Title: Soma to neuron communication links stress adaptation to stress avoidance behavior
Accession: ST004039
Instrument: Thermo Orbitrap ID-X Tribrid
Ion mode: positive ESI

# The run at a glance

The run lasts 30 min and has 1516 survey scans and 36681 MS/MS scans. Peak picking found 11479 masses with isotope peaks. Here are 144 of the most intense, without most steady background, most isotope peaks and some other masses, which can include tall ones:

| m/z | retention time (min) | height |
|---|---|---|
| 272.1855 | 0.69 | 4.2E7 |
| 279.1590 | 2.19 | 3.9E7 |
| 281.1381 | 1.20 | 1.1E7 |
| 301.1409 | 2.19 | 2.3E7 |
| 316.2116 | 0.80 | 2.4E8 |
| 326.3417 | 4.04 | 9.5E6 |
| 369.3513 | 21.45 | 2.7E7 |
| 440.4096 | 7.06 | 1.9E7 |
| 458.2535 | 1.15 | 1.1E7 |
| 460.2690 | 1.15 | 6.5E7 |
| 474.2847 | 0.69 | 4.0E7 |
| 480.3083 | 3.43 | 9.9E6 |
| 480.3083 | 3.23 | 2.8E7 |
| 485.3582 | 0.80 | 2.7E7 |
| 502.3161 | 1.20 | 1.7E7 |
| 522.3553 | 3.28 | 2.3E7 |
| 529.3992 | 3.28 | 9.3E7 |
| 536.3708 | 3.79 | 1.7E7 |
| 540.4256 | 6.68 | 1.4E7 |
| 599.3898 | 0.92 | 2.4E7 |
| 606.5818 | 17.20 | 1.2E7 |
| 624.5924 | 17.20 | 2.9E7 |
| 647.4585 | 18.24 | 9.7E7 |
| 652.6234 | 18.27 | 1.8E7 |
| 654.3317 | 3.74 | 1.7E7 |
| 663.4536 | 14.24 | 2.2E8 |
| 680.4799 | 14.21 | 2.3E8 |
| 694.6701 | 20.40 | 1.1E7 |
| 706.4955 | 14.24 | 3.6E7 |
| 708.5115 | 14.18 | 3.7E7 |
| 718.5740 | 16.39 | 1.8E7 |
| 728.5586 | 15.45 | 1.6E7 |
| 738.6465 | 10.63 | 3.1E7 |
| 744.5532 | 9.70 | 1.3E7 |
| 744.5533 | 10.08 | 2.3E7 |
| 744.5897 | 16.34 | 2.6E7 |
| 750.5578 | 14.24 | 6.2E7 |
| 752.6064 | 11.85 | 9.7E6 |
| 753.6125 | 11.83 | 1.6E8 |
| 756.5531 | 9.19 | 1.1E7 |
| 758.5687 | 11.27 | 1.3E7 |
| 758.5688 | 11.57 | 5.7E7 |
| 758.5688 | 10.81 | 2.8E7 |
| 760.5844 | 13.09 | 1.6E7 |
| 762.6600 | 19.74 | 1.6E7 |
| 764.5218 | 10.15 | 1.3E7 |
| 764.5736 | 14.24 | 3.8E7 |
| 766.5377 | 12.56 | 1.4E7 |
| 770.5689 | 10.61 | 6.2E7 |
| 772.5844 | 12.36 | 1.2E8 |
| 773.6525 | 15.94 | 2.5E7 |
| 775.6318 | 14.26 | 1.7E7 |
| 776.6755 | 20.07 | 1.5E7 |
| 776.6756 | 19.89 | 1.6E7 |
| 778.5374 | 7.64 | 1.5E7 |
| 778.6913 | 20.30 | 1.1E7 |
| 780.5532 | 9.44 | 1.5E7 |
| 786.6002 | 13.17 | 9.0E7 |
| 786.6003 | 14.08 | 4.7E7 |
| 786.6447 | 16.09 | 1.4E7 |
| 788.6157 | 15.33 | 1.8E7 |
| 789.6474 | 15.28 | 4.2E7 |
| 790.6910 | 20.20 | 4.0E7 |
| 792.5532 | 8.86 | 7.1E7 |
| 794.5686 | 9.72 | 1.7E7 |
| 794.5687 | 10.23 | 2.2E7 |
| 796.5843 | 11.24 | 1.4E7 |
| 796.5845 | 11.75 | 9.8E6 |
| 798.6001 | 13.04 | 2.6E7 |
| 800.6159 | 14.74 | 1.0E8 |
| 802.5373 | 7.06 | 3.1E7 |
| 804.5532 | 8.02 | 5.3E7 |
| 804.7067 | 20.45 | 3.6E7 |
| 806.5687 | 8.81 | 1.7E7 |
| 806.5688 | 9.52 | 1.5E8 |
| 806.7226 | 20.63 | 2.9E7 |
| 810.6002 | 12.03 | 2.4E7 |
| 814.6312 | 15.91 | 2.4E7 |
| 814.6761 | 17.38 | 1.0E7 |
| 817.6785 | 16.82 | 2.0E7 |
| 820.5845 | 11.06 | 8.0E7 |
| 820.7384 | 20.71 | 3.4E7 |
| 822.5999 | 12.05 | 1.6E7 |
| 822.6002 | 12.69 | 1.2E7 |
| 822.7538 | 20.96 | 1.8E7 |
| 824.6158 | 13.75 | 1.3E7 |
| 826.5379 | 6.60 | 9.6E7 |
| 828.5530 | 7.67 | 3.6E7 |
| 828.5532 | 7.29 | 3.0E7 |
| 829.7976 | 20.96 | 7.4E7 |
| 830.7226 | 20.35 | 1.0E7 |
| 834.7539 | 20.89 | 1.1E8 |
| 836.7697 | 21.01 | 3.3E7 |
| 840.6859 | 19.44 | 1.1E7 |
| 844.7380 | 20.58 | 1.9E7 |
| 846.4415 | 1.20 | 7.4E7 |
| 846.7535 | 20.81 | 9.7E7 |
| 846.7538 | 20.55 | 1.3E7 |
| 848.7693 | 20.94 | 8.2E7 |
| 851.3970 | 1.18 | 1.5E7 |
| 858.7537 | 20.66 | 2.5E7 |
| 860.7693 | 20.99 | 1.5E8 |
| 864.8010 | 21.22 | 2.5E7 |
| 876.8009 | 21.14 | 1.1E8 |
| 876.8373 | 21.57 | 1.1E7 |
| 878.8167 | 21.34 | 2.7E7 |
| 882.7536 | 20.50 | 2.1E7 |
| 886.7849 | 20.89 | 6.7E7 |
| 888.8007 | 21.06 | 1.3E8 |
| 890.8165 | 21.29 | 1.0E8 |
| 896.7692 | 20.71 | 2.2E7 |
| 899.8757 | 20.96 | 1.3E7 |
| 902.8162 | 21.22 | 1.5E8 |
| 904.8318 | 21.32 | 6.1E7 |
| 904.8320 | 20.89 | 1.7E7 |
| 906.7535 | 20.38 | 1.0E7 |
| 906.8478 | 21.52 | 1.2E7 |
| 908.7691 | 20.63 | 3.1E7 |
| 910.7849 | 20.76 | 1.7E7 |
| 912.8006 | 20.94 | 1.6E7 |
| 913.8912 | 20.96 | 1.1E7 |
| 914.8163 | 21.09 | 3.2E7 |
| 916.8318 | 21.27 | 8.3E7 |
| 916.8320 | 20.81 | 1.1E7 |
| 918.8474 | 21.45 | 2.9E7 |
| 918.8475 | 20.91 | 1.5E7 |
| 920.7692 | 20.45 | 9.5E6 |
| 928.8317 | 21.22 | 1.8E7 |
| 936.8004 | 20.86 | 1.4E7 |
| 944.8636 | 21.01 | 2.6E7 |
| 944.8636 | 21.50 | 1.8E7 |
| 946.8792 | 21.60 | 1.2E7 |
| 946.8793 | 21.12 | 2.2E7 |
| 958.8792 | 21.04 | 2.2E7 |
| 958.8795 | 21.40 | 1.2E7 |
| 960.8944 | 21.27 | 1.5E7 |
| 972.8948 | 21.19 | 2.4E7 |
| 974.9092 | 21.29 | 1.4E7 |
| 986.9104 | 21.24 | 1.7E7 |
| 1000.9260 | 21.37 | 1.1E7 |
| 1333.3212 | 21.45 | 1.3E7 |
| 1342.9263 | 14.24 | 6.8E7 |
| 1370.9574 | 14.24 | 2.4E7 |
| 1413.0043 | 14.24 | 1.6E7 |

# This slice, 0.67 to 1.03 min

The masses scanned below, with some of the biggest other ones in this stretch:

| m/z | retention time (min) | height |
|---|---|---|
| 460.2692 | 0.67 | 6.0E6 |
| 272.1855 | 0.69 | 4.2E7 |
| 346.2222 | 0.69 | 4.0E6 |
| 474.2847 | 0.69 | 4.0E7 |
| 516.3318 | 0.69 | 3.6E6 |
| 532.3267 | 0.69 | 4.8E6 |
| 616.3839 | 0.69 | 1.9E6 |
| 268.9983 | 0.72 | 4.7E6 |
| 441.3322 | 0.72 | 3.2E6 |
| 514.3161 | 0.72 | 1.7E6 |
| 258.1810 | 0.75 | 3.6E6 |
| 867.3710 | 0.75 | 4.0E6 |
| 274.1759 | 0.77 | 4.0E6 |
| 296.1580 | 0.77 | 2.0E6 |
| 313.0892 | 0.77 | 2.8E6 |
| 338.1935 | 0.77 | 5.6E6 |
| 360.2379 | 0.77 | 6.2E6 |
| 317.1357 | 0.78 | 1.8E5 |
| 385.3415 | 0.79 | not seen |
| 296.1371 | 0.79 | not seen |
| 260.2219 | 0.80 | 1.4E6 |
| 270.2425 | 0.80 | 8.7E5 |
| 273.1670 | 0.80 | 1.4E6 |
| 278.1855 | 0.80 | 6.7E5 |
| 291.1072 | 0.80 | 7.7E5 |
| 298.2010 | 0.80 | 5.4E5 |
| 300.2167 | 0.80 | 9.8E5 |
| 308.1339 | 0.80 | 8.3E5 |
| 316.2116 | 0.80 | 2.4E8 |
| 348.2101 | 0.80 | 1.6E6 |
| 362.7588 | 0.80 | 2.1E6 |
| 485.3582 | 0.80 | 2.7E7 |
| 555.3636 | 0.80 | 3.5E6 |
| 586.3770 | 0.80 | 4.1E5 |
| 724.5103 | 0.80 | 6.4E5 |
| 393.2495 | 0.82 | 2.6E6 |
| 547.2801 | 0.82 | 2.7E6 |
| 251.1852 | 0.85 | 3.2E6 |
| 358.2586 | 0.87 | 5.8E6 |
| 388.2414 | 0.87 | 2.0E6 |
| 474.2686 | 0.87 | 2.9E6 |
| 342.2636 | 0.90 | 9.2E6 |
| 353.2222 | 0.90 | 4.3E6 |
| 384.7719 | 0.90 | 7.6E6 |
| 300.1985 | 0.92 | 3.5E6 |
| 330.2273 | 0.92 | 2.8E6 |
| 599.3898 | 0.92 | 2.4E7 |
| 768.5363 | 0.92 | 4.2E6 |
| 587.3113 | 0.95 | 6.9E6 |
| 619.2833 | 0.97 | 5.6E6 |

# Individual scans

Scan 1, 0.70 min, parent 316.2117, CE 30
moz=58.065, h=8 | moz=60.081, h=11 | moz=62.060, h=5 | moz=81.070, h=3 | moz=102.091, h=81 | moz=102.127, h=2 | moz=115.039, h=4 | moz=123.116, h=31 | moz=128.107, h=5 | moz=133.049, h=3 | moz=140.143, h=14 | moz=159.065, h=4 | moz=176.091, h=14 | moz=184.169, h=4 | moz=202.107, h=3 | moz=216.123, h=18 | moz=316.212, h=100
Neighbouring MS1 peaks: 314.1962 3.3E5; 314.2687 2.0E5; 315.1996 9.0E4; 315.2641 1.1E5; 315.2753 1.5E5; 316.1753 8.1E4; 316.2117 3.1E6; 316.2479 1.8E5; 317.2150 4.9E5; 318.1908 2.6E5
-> Ion C16H30NO5+, likely [M+H]+ of C16H29NO5; structure open. Likely class: Fatty Acyls.
Peak formulas, by exact mass: 316.212: C16H30NO5+ precursor | 216.123: C10H18NO4+ (C6H12O lost) | 184.169: C11H22NO+ (C5H8O4 lost) | 176.091: C7H14NO4+ (C9H16O lost) | 159.065: C7H11O4+ (C9H19NO lost) | 140.143: C9H18N+ (C7H12O5 lost) | 128.107: C7H14NO+ (C9H16O4 lost) | 123.116: C9H15+ (C7H15NO5 lost) | 115.039: C5H7O3+ | 102.091: C5H12NO+ | 81.070: C6H9+ | 62.060: C2H8NO+ | 60.081: C3H10N+ | 58.065: C3H8N+
Candidates for C16H29NO5 [M+H]+, with the chance of each: COC(=O)CCC(=O)OCCN1C(C)(C)CC(O)CC1(C)C: 50% | C=C(CC(=O)OC)OOCCN1C(C)(C)CC(O)CC1(C)C: 6% | not listed: 44%

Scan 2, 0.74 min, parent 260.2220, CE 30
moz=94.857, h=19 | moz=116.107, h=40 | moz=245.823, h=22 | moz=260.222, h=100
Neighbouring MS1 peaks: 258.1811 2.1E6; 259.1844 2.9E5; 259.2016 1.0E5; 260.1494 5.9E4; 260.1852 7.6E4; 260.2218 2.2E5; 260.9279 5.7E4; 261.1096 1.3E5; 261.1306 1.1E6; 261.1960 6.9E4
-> Ion formula C14H30NO3+; adduct and structure open. A better scan would help confirm this.

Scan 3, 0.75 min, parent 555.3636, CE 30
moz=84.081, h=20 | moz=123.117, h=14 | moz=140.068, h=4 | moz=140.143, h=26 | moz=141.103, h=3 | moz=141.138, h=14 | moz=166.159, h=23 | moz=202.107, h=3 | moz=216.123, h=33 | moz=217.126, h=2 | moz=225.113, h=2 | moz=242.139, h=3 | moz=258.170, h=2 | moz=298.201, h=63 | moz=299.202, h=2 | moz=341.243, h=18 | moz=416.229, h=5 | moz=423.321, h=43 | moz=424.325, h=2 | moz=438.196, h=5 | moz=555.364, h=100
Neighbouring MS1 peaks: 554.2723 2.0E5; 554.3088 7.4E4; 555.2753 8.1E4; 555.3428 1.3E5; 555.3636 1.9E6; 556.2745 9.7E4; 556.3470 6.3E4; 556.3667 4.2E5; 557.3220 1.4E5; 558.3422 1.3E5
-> Ion C29H51N2O8+, likely [M+H]+ of C29H50N2O8; structure open. A better scan would help confirm this.
Peak formulas, by exact mass: 555.364: C29H51N2O8+ precursor | 423.321: C24H43N2O4+ (C5H8O4 lost) | 341.243: C18H33N2O4+ | 298.201: C16H28NO4+ | 242.139: C12H20NO4+ | 216.123: C10H18NO4+ | 202.107: C9H16NO4+ | 166.159: C11H20N+ | 141.138: C8H17N2+ | 141.103: C7H13N2O+ | 140.143: C9H18N+ | 123.117: C9H15+ | 84.081: C5H10N+

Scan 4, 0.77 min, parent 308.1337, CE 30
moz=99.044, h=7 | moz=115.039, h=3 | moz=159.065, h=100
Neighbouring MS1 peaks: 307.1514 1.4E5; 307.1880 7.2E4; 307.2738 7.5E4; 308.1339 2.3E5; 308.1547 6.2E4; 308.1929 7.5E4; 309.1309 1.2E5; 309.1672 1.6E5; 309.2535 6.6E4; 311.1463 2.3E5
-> Ion C12H22NO8+, likely [M+NH4]+ of C12H18O8; structure open.
Peak formulas, by exact mass: 159.065: C7H11O4+ (C5H11NO4 lost) | 99.044: C5H7O2+
Candidates for C12H18O8 [M+NH4]+, with the chance of each: 2,3-diacetyloxypropyl 2-acetyloxypropanoate, CC(=O)OCC(COC(=O)C(C)OC(C)=O)OC(C)=O: 11% | 2-(3-acetyloxypropanoyloxy)ethyl 3-acetyloxypropanoate, CC(=O)OCCC(=O)OCCOC(=O)CCOC(C)=O: 8% | CC(=O)OCC(COC(C)=O)OC(=O)C(C)OC(C)=O (in silico): 3% | 5-(1,3-diacetyloxypropan-2-yloxy)-5-oxopentanoic acid, CC(=O)OCC(COC(C)=O)OC(=O)CCCC(=O)O: 3% | not listed: 75%

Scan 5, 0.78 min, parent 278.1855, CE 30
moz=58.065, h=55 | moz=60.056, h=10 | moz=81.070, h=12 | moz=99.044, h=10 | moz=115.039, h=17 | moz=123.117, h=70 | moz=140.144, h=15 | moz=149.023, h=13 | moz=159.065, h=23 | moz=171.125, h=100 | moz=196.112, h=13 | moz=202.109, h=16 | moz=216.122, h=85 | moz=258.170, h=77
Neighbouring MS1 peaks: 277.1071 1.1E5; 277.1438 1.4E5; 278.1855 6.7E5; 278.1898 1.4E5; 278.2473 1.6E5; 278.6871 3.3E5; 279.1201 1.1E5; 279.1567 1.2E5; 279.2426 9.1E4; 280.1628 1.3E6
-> Low-mass fragments fit 140.144 C9H18N+, 123.117 C9H15+, 99.044 C5H7O2+, 81.070 C6H9+, 58.065 C3H8N+.

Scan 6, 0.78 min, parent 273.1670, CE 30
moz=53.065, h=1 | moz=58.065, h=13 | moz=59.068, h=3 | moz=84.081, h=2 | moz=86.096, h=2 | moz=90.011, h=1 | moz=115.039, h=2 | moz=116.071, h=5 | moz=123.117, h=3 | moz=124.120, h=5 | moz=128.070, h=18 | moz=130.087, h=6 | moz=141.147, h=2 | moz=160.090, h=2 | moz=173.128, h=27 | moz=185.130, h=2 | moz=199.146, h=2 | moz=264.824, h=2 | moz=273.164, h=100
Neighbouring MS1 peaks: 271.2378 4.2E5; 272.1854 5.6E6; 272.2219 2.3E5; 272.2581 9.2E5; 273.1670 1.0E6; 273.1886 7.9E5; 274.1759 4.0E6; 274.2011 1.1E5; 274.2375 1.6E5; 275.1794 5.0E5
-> Low-mass fragments fit 123.117 C9H15+, 86.096 C5H12N+, 84.081 C5H10N+, 58.065 C3H8N+.

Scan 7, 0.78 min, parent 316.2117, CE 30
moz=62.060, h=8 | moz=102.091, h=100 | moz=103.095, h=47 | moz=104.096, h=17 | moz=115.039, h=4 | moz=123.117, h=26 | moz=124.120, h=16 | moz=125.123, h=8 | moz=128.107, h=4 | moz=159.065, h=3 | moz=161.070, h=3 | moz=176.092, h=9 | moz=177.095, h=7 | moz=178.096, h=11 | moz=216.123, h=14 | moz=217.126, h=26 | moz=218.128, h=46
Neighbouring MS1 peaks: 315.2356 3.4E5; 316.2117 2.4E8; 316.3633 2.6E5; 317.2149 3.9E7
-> Tentative composition C16H30NO5+.

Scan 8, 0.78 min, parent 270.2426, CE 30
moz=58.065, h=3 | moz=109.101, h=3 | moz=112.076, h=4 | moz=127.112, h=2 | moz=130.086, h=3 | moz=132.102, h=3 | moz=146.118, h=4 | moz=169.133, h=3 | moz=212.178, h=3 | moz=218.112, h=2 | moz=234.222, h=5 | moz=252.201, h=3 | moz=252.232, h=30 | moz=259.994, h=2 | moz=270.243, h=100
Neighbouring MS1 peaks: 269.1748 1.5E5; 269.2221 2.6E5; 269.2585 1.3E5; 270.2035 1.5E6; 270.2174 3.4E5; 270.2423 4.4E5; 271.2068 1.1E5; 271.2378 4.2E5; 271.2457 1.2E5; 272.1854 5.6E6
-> Ion C16H32NO2+, likely [M+H]+ of C16H31NO2; structure open. The spectrum may be mixed.
Peak formulas, by exact mass: 270.243: C16H32NO2+ precursor | 252.232: C16H30NO+ (H2O lost) | 234.222: C16H28N+ (2 H2O lost) | 146.118: C7H16NO2+ (C9H16 lost) | 132.102: C6H14NO2+ (C10H18 lost) | 130.086: C6H12NO2+ (C10H20 lost) | 127.112: C8H15O+ (C8H17NO lost) | 112.076: C6H10NO+ (C10H22O lost) | 109.101: C8H13+ (C8H19NO2 lost) | 58.065: C3H8N+

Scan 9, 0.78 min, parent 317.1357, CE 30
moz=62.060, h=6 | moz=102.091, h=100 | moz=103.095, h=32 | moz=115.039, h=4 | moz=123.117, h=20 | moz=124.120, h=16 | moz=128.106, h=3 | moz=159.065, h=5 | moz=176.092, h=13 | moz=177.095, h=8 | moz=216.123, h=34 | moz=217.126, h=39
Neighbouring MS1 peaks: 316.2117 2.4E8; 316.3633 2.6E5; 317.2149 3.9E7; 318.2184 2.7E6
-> Low-mass fragments fit 159.065 C7H11O4+, 123.117 C9H15+, 102.091 C5H12NO+, 62.060 C2H8NO+. The spectrum may be mixed.

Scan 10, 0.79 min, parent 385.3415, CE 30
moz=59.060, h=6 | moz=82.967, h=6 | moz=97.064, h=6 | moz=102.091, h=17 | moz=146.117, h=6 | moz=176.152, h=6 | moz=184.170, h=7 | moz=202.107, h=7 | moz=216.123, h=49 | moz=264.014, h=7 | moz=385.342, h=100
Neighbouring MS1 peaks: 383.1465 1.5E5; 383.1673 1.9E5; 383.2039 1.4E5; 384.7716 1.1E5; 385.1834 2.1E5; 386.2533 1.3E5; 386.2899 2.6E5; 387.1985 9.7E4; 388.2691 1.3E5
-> Tentative composition C22H45N2O3+. A better scan would help confirm this.

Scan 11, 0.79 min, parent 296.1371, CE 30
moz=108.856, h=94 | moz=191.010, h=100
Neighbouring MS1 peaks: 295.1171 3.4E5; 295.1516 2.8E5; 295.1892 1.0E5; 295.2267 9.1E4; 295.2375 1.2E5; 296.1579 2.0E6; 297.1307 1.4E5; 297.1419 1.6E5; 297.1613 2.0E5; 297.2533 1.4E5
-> Tentative composition C12H23KN3O3+. Another ion of the same compound would help confirm this.

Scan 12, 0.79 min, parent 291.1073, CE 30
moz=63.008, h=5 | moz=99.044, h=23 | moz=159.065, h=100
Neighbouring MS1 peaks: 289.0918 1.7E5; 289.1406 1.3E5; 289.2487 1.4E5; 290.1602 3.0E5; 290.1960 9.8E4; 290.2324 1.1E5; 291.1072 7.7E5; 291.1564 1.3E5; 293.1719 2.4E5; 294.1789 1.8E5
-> Elutes with scan 4, and together they fit one molecule, C12H18O8, as [M+NH4]+ there and [M+H]+ here. So this ion is probably C12H19O8+.
Peak formulas, by exact mass: 159.065: C7H11O4+ (C5H8O4 lost) | 99.044: C5H7O2+ (C7H12O6 lost) | 63.008: CH3O3+

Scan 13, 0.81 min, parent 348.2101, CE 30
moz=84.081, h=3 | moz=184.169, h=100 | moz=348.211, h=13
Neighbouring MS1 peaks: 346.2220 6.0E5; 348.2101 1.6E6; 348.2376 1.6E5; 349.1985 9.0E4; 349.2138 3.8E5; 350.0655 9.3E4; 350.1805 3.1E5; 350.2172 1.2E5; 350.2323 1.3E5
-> Ranked ion formulas (unconfirmed): C19H30N3OS+ 0.71. The first would be C19H29N3OS as [M+H]+.

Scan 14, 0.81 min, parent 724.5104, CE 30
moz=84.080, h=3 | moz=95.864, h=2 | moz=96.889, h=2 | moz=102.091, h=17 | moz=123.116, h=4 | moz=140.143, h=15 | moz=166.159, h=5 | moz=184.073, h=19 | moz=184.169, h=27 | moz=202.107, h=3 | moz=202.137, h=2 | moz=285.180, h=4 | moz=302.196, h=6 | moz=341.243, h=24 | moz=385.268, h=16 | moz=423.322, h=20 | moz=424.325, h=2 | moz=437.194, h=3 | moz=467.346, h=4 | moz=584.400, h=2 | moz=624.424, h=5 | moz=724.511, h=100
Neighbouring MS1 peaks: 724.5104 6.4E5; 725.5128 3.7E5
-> Low-mass fragments fit 166.159 C11H20N+, 140.143 C9H18N+, 123.116 C9H15+, 102.091 C5H12NO+, 84.080 C5H10N+.

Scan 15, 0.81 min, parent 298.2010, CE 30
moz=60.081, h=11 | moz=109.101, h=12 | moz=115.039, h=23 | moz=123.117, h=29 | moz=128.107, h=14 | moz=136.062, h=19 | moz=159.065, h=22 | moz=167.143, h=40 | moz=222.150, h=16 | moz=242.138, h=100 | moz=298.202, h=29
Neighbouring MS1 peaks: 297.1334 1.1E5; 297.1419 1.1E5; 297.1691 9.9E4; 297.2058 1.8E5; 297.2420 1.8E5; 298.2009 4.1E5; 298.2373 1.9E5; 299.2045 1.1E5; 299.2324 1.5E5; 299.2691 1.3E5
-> Comes out with scan 3, whose fragments include this mass, so it may be a piece formed before the scan. From this scan alone: Tentative composition C16H28NO4+. A better scan would help confirm this.
Peak formulas, by exact mass: 298.202: C16H28NO4+ precursor | 242.138: C12H20NO4+ (C4H8 lost) | 167.143: C11H19O+ (C5H9NO3 lost) | 159.065: C7H11O4+ (C9H17N lost) | 128.107: C7H14NO+ (C9H14O3 lost) | 123.117: C9H15+ (C7H13NO4 lost) | 115.039: C5H7O3+ (C11H21NO lost) | 109.101: C8H13+ (C8H15NO4 lost) | 60.081: C3H10N+

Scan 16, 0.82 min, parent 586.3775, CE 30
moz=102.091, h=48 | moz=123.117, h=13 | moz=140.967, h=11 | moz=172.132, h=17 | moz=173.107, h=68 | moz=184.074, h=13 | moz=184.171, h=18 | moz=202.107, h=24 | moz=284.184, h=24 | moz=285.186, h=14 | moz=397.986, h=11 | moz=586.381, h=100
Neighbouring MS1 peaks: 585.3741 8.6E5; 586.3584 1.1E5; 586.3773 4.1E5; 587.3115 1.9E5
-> Low-mass fragments fit 173.107 C11H13N2+, 123.117 C9H15+, 102.091 C5H12NO+.

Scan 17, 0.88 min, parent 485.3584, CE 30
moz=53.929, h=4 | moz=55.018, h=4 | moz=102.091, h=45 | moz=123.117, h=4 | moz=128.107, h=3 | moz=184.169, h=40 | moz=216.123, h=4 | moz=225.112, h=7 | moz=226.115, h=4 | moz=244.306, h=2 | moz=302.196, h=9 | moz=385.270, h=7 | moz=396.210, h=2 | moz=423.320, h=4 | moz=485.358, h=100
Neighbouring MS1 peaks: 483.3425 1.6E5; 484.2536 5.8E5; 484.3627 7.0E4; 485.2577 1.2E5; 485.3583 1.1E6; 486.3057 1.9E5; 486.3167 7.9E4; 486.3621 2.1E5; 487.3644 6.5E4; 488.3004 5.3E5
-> Ion formula C26H49N2O6+; adduct and structure open.
Peak formulas, by exact mass: 485.358: C26H49N2O6+ precursor | 423.320: C24H43N2O4+ (C2H6O2 lost) | 385.270: C20H37N2O5+ (C6H12O lost) | 302.196: C15H28NO5+ (C11H21NO lost) | 225.112: C12H17O4+ | 216.123: C10H18NO4+ | 184.169: C11H22NO+ | 128.107: C7H14NO+ | 123.117: C9H15+ | 102.091: C5H12NO+ | 55.018: C3H3O+

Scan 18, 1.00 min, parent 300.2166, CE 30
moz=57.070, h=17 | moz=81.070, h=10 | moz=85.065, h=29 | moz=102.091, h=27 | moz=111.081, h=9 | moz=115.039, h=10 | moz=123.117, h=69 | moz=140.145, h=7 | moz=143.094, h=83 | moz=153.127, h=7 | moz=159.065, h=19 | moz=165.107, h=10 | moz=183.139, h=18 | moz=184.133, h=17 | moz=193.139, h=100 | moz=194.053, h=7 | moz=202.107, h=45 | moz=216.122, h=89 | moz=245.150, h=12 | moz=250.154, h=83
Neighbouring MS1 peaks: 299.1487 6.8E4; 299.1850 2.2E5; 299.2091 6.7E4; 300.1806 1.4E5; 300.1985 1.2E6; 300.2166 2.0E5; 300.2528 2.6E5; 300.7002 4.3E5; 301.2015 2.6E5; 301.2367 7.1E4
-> Tentative composition C16H30NO4+. Another ion of the same compound would help confirm this. The spectrum may be mixed.
Peak formulas, by exact mass: 216.122: C10H18NO4+ (C6H12 lost) | 202.107: C9H16NO4+ (C7H14 lost) | 184.133: C10H18NO2+ (C6H12O2 lost) | 159.065: C7H11O4+ (C9H19N lost) | 153.127: C10H17O+ (C6H13NO3 lost) | 123.117: C9H15+ (C7H15NO4 lost) | 115.039: C5H7O3+ (C11H23NO lost) | 111.081: C7H11O+ (C9H19NO3 lost) | 85.065: C5H9O+ | 81.070: C6H9+ | 57.070: C4H9+

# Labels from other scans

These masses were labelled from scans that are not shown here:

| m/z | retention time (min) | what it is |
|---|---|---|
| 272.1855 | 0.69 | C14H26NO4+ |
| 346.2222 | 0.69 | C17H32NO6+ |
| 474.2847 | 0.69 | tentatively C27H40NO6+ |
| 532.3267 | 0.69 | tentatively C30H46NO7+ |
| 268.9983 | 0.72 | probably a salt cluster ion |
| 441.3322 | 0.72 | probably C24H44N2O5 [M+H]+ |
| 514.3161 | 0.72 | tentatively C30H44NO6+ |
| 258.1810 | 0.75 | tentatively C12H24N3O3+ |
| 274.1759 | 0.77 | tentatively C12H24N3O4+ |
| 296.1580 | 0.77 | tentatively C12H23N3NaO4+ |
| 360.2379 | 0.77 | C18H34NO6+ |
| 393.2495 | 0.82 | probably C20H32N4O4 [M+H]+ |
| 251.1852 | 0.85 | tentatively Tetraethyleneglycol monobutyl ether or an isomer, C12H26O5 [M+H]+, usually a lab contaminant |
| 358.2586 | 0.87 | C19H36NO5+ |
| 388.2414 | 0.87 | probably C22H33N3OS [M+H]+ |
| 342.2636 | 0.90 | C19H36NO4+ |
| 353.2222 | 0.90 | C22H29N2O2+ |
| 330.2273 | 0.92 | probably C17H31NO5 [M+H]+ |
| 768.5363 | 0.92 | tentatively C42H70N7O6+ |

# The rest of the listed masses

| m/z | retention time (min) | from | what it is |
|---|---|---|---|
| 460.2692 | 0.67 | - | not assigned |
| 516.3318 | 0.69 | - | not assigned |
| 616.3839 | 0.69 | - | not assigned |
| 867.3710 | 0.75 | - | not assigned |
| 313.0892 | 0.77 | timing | probably [M+Na]+ of the molecule that gives 308.1339 (C12H18O8) |
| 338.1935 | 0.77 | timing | probably [M+Na]+ of the molecule that gives 316.2116 (C16H29NO5) |
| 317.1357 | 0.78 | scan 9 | not assigned |
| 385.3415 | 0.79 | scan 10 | tentatively C22H45N2O3+ (not in the survey scan, so doubtful) |
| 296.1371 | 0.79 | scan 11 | tentatively C12H23KN3O3+ (not in the survey scan, so doubtful) |
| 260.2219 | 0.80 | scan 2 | probably C14H30NO3+ |
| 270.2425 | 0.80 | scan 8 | probably C16H31NO2 [M+H]+ (the spectrum may be mixed) |
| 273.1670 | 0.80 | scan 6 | not assigned |
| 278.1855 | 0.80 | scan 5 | not assigned |
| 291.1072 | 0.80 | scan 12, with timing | probably [M+H]+ of the molecule that gives 308.1339 (C12H18O8) |
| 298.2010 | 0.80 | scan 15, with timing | C16H28NO4+, probably an in-source fragment of the molecule that gives 555.3636 (C29H50N2O8) |
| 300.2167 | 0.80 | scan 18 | tentatively C16H30NO4+ (the spectrum may be mixed) |
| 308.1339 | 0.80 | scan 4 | probably C12H18O8 [M+NH4]+ |
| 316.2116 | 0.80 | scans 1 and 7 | probably C16H29NO5 [M+H]+ |
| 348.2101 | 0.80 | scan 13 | not assigned |
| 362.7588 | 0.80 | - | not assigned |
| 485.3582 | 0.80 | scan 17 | C26H49N2O6+ |
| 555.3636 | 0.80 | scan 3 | probably C29H50N2O8 [M+H]+ |
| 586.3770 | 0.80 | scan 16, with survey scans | probably an isotope peak of 585.3743 |
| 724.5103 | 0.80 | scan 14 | not assigned |
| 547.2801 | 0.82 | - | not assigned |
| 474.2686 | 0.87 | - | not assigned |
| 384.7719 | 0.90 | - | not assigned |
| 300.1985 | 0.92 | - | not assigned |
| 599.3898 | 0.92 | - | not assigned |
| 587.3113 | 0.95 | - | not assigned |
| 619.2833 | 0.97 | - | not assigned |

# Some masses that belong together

- At 0.80 min, 2 masses probably come from one molecule, C16H29NO5: 316.2116 [M+H]+ and 338.1935 [M+Na]+.
- At 0.80 min, 2 masses probably come from one molecule, C29H50N2O8: 555.3636 [M+H]+ and 298.2010 fragment.
- At 0.80 min, 3 masses probably come from one molecule, C12H18O8: 308.1339 [M+NH4]+, 291.1072 [M+H]+ and 313.0892 [M+Na]+.